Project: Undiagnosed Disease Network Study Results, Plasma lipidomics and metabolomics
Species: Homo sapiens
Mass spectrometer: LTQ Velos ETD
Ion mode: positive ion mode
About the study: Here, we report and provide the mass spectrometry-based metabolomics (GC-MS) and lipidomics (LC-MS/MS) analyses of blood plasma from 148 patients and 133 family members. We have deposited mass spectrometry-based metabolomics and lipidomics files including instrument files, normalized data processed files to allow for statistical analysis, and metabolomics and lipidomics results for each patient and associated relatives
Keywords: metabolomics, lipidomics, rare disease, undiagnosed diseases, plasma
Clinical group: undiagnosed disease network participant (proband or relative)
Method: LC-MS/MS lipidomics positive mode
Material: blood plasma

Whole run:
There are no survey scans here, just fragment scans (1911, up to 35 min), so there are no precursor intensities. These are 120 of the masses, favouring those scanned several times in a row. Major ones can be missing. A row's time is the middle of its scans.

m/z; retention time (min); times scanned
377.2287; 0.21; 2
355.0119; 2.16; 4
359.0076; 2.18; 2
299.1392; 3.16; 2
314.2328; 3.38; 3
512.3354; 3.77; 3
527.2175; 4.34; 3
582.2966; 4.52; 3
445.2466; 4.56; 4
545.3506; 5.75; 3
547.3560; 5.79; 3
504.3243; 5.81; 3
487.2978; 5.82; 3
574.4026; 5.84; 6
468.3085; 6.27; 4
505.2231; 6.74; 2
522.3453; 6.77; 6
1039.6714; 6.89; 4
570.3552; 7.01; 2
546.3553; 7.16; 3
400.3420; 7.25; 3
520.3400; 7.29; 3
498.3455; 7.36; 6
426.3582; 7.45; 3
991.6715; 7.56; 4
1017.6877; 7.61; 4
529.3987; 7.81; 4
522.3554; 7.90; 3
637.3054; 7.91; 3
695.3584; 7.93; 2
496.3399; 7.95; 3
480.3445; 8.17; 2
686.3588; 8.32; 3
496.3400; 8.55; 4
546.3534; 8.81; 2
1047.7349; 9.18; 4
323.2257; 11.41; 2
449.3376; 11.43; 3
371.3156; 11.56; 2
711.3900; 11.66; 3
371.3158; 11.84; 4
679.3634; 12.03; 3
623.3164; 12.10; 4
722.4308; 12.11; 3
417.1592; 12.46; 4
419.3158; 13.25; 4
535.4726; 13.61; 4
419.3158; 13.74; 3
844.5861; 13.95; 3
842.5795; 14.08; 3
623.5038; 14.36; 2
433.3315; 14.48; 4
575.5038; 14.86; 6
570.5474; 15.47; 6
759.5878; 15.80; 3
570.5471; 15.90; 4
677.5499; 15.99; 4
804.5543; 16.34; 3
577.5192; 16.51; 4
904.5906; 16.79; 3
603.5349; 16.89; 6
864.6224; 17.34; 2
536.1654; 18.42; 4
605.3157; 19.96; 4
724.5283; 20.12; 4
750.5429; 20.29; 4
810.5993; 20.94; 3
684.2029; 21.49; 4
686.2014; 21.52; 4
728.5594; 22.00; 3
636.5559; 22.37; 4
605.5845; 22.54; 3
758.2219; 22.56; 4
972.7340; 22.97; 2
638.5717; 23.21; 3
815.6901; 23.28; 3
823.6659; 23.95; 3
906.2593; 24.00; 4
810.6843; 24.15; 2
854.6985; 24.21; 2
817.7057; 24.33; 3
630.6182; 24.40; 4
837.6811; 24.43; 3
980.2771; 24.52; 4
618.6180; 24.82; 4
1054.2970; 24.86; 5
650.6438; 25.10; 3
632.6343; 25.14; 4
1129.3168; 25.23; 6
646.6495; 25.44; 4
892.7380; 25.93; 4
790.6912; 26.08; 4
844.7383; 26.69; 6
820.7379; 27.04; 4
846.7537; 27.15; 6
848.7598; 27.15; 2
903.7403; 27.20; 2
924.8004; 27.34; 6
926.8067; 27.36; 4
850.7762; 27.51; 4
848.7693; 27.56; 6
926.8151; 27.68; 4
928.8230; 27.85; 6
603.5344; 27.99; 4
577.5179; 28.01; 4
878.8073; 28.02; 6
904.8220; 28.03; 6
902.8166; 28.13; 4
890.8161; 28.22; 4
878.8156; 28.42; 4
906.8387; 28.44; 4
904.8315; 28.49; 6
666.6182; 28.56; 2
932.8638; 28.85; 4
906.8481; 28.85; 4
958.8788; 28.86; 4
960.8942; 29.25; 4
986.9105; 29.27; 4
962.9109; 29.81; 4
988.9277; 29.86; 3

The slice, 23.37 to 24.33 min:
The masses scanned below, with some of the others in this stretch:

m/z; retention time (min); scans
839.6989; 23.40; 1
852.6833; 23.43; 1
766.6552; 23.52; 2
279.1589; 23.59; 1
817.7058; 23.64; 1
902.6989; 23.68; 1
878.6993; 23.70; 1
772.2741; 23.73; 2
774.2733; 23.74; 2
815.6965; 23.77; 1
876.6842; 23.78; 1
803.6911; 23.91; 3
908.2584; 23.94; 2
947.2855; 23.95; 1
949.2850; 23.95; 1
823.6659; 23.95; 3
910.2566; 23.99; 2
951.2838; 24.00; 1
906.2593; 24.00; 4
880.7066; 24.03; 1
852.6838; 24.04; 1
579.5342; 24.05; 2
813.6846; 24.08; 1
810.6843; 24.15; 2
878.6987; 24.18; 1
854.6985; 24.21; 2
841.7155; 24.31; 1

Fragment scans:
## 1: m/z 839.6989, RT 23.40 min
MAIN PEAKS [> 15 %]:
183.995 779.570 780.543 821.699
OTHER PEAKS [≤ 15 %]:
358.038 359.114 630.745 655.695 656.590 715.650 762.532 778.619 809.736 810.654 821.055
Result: Probably SM 44:3;O2, C49H95N2O6P, as [M+H]+. This scan alone may not settle the call. Confidence 0.74.

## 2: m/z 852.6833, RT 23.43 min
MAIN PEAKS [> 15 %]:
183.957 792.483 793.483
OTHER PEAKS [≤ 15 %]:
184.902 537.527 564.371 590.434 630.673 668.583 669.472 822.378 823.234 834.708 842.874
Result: Ion formula probably C50H95NO7P+. This scan alone may not settle the call. Some main peaks are unassigned, so the spectrum may be mixed.

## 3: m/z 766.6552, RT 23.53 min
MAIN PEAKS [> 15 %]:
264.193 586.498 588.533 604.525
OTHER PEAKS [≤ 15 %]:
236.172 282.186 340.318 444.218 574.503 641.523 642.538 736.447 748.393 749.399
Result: The ion is C46H88NO7+. This scan alone may not settle the call.

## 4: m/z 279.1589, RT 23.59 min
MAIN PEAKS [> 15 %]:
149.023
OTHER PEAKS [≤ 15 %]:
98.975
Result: C16H23O4+; most likely C16H22O4 as [M+H]+. No structure assigned. Confidence 0.84. Class: Benzene and substituted derivatives.
Annotated peaks: 149.023 C8H5O3+ (C8H18O lost)
Candidates for C16H22O4 [M+H]+, with the chance of each: 27% Dibutyl phthalate, CCCCOC(=O)c1ccccc1C(=O)OCCCC; 7% Diisobutyl phthalate, CC(C)COC(=O)c1ccccc1C(=O)OCC(C)C; 6% Octyl hydrogen phthalate, CCCCCCCCOC(=O)c1ccccc1C(=O)O; 60% not listed

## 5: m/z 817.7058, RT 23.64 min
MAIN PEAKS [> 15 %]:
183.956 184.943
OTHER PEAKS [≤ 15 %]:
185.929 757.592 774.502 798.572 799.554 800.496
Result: Ion formula probably C47H96N2O6P+. What was isolated is the M+2 isotope of that ion.

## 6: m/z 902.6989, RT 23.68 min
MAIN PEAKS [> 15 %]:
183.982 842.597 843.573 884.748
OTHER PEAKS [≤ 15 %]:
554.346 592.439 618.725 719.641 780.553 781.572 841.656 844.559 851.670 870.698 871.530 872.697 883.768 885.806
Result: Ion formula probably C54H97NO7P+. This scan alone may not settle the call. Some main peaks are unassigned, so the spectrum may be mixed.

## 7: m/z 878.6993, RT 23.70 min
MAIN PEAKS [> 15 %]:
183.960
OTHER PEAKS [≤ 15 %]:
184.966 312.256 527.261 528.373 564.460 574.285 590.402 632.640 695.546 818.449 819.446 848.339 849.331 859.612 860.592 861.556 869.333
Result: Ion formula probably C52H97NO7P+. This scan alone may not settle the call. Some main peaks are unassigned, so the spectrum may be mixed.

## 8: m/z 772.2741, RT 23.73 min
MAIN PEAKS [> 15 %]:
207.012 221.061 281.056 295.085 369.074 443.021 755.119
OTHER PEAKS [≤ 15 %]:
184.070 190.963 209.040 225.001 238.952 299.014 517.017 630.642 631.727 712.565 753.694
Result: Reads as siloxane background ion. This scan alone may not settle the call. Confidence 0.93.

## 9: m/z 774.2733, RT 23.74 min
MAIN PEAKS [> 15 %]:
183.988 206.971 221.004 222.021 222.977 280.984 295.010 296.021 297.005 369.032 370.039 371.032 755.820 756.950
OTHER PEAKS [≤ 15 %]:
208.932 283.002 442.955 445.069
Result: Reads as siloxane background ion. This scan alone may not settle the call. Confidence 0.93.

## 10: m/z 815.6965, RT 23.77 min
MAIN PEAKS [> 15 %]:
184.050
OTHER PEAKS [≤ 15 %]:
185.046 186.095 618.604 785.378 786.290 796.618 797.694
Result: Ion formula probably C47H96N2O6P+. This scan alone may not settle the call. Confidence 0.76.

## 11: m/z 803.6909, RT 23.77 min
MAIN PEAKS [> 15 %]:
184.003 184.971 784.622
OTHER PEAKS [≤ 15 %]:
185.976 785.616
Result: Ion formula probably C46H94N2O6P+. What was isolated is the M+2 isotope of that ion.

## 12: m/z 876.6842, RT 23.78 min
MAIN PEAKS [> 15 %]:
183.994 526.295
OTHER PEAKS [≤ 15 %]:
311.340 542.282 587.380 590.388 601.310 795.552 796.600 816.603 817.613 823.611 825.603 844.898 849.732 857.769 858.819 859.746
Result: Probably PC O-44:6, C52H94NO7P, as [M+H]+. This scan alone may not settle the call. Confidence 0.71.
Annotated peaks: 817.613 C49H86O7P+ (C3H9N lost); 526.295 C27H45NO7P+

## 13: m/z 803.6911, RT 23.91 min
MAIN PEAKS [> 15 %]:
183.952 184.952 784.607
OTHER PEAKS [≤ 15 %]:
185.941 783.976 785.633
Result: Ion formula probably C46H94N2O6P+. What was isolated is the M+2 isotope of that ion.

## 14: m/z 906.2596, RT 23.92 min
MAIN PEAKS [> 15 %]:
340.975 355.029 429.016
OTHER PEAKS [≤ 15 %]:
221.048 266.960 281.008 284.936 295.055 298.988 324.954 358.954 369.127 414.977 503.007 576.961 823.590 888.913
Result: Reads as siloxane background ion. This scan alone may not settle the call. Confidence 0.93.

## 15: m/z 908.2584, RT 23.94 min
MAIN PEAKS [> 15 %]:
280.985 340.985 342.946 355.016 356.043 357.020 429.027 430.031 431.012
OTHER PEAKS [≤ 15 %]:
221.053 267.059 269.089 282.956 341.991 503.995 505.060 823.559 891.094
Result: Reads as siloxane background ion. This scan alone may not settle the call. Confidence 0.93.

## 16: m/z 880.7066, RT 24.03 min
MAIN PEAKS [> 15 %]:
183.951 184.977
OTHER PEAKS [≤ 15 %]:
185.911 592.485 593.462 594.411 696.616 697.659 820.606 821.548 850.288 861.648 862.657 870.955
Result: Ion formula probably C52H97NO7P+. What was isolated is the M+2 isotope of that ion.

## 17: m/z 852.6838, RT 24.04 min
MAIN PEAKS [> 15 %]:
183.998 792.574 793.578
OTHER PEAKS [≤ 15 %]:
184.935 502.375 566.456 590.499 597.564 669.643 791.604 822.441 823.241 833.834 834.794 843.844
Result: Ion formula probably C50H95NO7P+. This scan alone may not settle the call.

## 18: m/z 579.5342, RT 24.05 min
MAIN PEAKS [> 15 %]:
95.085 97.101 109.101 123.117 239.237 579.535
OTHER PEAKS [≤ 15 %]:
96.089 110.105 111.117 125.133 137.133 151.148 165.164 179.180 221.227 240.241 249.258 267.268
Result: Ion formula probably C37H71O4+.
Annotated peaks: 579.535 C37H71O4+ precursor; 267.268 C18H35O+; 249.258 C18H33+; 239.237 C16H31O+; 221.227 C16H29+; 165.164 C12H21+; 151.148 C11H19+; 137.133 C10H17+; 125.133 C9H17+; 123.117 C9H15+; 111.117 C8H15+; 109.101 C8H13+; 97.101 C7H13+; 95.085 C7H11+

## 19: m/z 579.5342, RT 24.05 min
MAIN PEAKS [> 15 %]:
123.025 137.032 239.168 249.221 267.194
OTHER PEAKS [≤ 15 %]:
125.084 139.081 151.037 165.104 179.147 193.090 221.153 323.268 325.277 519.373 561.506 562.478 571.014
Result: The ion is C37H71O4+. This scan alone may not settle the call.

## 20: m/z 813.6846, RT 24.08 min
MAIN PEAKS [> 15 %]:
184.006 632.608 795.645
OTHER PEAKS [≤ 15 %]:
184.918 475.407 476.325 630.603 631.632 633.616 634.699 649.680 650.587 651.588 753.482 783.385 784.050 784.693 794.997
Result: Ion formula probably C47H94N2O6P+. This scan alone may not settle the call.

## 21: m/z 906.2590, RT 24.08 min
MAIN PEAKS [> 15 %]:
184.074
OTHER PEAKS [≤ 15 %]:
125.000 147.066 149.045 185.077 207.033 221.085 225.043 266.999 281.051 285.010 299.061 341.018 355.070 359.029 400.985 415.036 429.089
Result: Reads as siloxane background ion. This scan alone may not settle the call. Confidence 0.93.

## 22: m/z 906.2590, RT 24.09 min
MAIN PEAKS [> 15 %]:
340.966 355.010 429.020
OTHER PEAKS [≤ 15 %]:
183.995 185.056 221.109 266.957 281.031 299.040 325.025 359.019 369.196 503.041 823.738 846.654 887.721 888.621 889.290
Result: Reads as siloxane background ion. This scan alone may not settle the call. Confidence 0.93.

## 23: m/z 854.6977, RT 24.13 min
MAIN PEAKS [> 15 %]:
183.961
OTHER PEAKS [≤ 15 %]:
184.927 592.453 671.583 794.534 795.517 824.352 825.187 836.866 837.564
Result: Ion formula probably C50H97NO7P+. This scan alone may not settle the call. Some main peaks are unassigned, so the spectrum may be mixed.

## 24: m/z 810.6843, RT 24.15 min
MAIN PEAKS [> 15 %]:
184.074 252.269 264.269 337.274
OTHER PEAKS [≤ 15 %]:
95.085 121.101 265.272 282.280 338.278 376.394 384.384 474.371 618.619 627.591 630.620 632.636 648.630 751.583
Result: Fragments are those of a hexosylceramide. Mass fits HexCer 18:1;O2/24:1, C48H91NO8, as [M+H]+.
Annotated peaks: 632.636 C42H82NO2+ (C6H10O6 lost); 630.620 C42H80NO2+ (C6H12O6 lost); 627.591 C39H79O5+ (C9H13NO3 lost); 376.394 C26H50N+; 337.274 C21H37O3+; 282.280 C18H36NO+; 264.269 C18H34N+; 252.269 C17H34N+

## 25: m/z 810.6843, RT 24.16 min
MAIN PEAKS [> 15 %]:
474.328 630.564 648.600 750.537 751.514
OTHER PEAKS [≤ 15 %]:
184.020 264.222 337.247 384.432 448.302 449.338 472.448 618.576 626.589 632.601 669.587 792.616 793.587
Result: The ion is C48H92NO8+. This scan alone may not settle the call.

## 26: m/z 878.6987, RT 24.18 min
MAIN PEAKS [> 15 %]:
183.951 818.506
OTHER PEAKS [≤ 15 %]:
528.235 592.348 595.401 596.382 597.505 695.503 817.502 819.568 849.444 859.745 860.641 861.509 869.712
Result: Ion formula probably C52H97NO7P+. This scan alone may not settle the call. Some main peaks are unassigned, so the spectrum may be mixed.

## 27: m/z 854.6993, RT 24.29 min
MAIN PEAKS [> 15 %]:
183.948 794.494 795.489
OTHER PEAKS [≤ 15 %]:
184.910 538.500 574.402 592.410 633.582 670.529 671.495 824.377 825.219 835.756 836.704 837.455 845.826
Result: Ion formula probably C50H97NO7P+. This scan alone may not settle the call. Some main peaks are unassigned, so the spectrum may be mixed.

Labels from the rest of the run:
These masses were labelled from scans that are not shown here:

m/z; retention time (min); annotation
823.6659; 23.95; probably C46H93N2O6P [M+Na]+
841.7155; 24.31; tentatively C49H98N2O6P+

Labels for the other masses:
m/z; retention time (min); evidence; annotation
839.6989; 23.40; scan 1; likely SM 44:3;O2, C49H95N2O6P [M+H]+
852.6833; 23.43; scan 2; tentatively C50H95NO7P+ (the spectrum may be mixed)
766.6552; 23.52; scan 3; probably C46H88NO7+
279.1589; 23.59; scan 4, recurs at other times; probably C16H22O4 [M+H]+ (perhaps background, or a peak's tail)
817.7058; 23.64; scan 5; perhaps an isotope peak of C47H96N2O6P+
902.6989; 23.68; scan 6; tentatively C54H97NO7P+ (the spectrum may be mixed)
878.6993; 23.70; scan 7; tentatively C52H97NO7P+ (the spectrum may be mixed)
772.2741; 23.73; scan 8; probably a siloxane background ion
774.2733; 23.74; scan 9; probably a siloxane background ion
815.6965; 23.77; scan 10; tentatively C47H96N2O6P+
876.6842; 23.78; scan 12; likely PC O-44:6, C52H94NO7P [M+H]+
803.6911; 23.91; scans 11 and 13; perhaps an isotope peak of C46H94N2O6P+
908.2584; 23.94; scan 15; probably a siloxane background ion
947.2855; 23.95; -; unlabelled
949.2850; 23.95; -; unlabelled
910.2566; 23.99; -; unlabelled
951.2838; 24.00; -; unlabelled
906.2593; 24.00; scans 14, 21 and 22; probably a siloxane background ion
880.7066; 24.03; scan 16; perhaps an isotope peak of C52H97NO7P+
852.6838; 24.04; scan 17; tentatively C50H95NO7P+
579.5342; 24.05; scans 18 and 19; tentatively C37H71O4+
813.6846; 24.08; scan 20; tentatively C47H94N2O6P+
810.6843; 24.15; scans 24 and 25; HexCer 18:1;O2/24:1, C48H91NO8 [M+H]+
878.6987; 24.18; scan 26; tentatively C52H97NO7P+ (the spectrum may be mixed)
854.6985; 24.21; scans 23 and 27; tentatively C50H97NO7P+ (the spectrum may be mixed)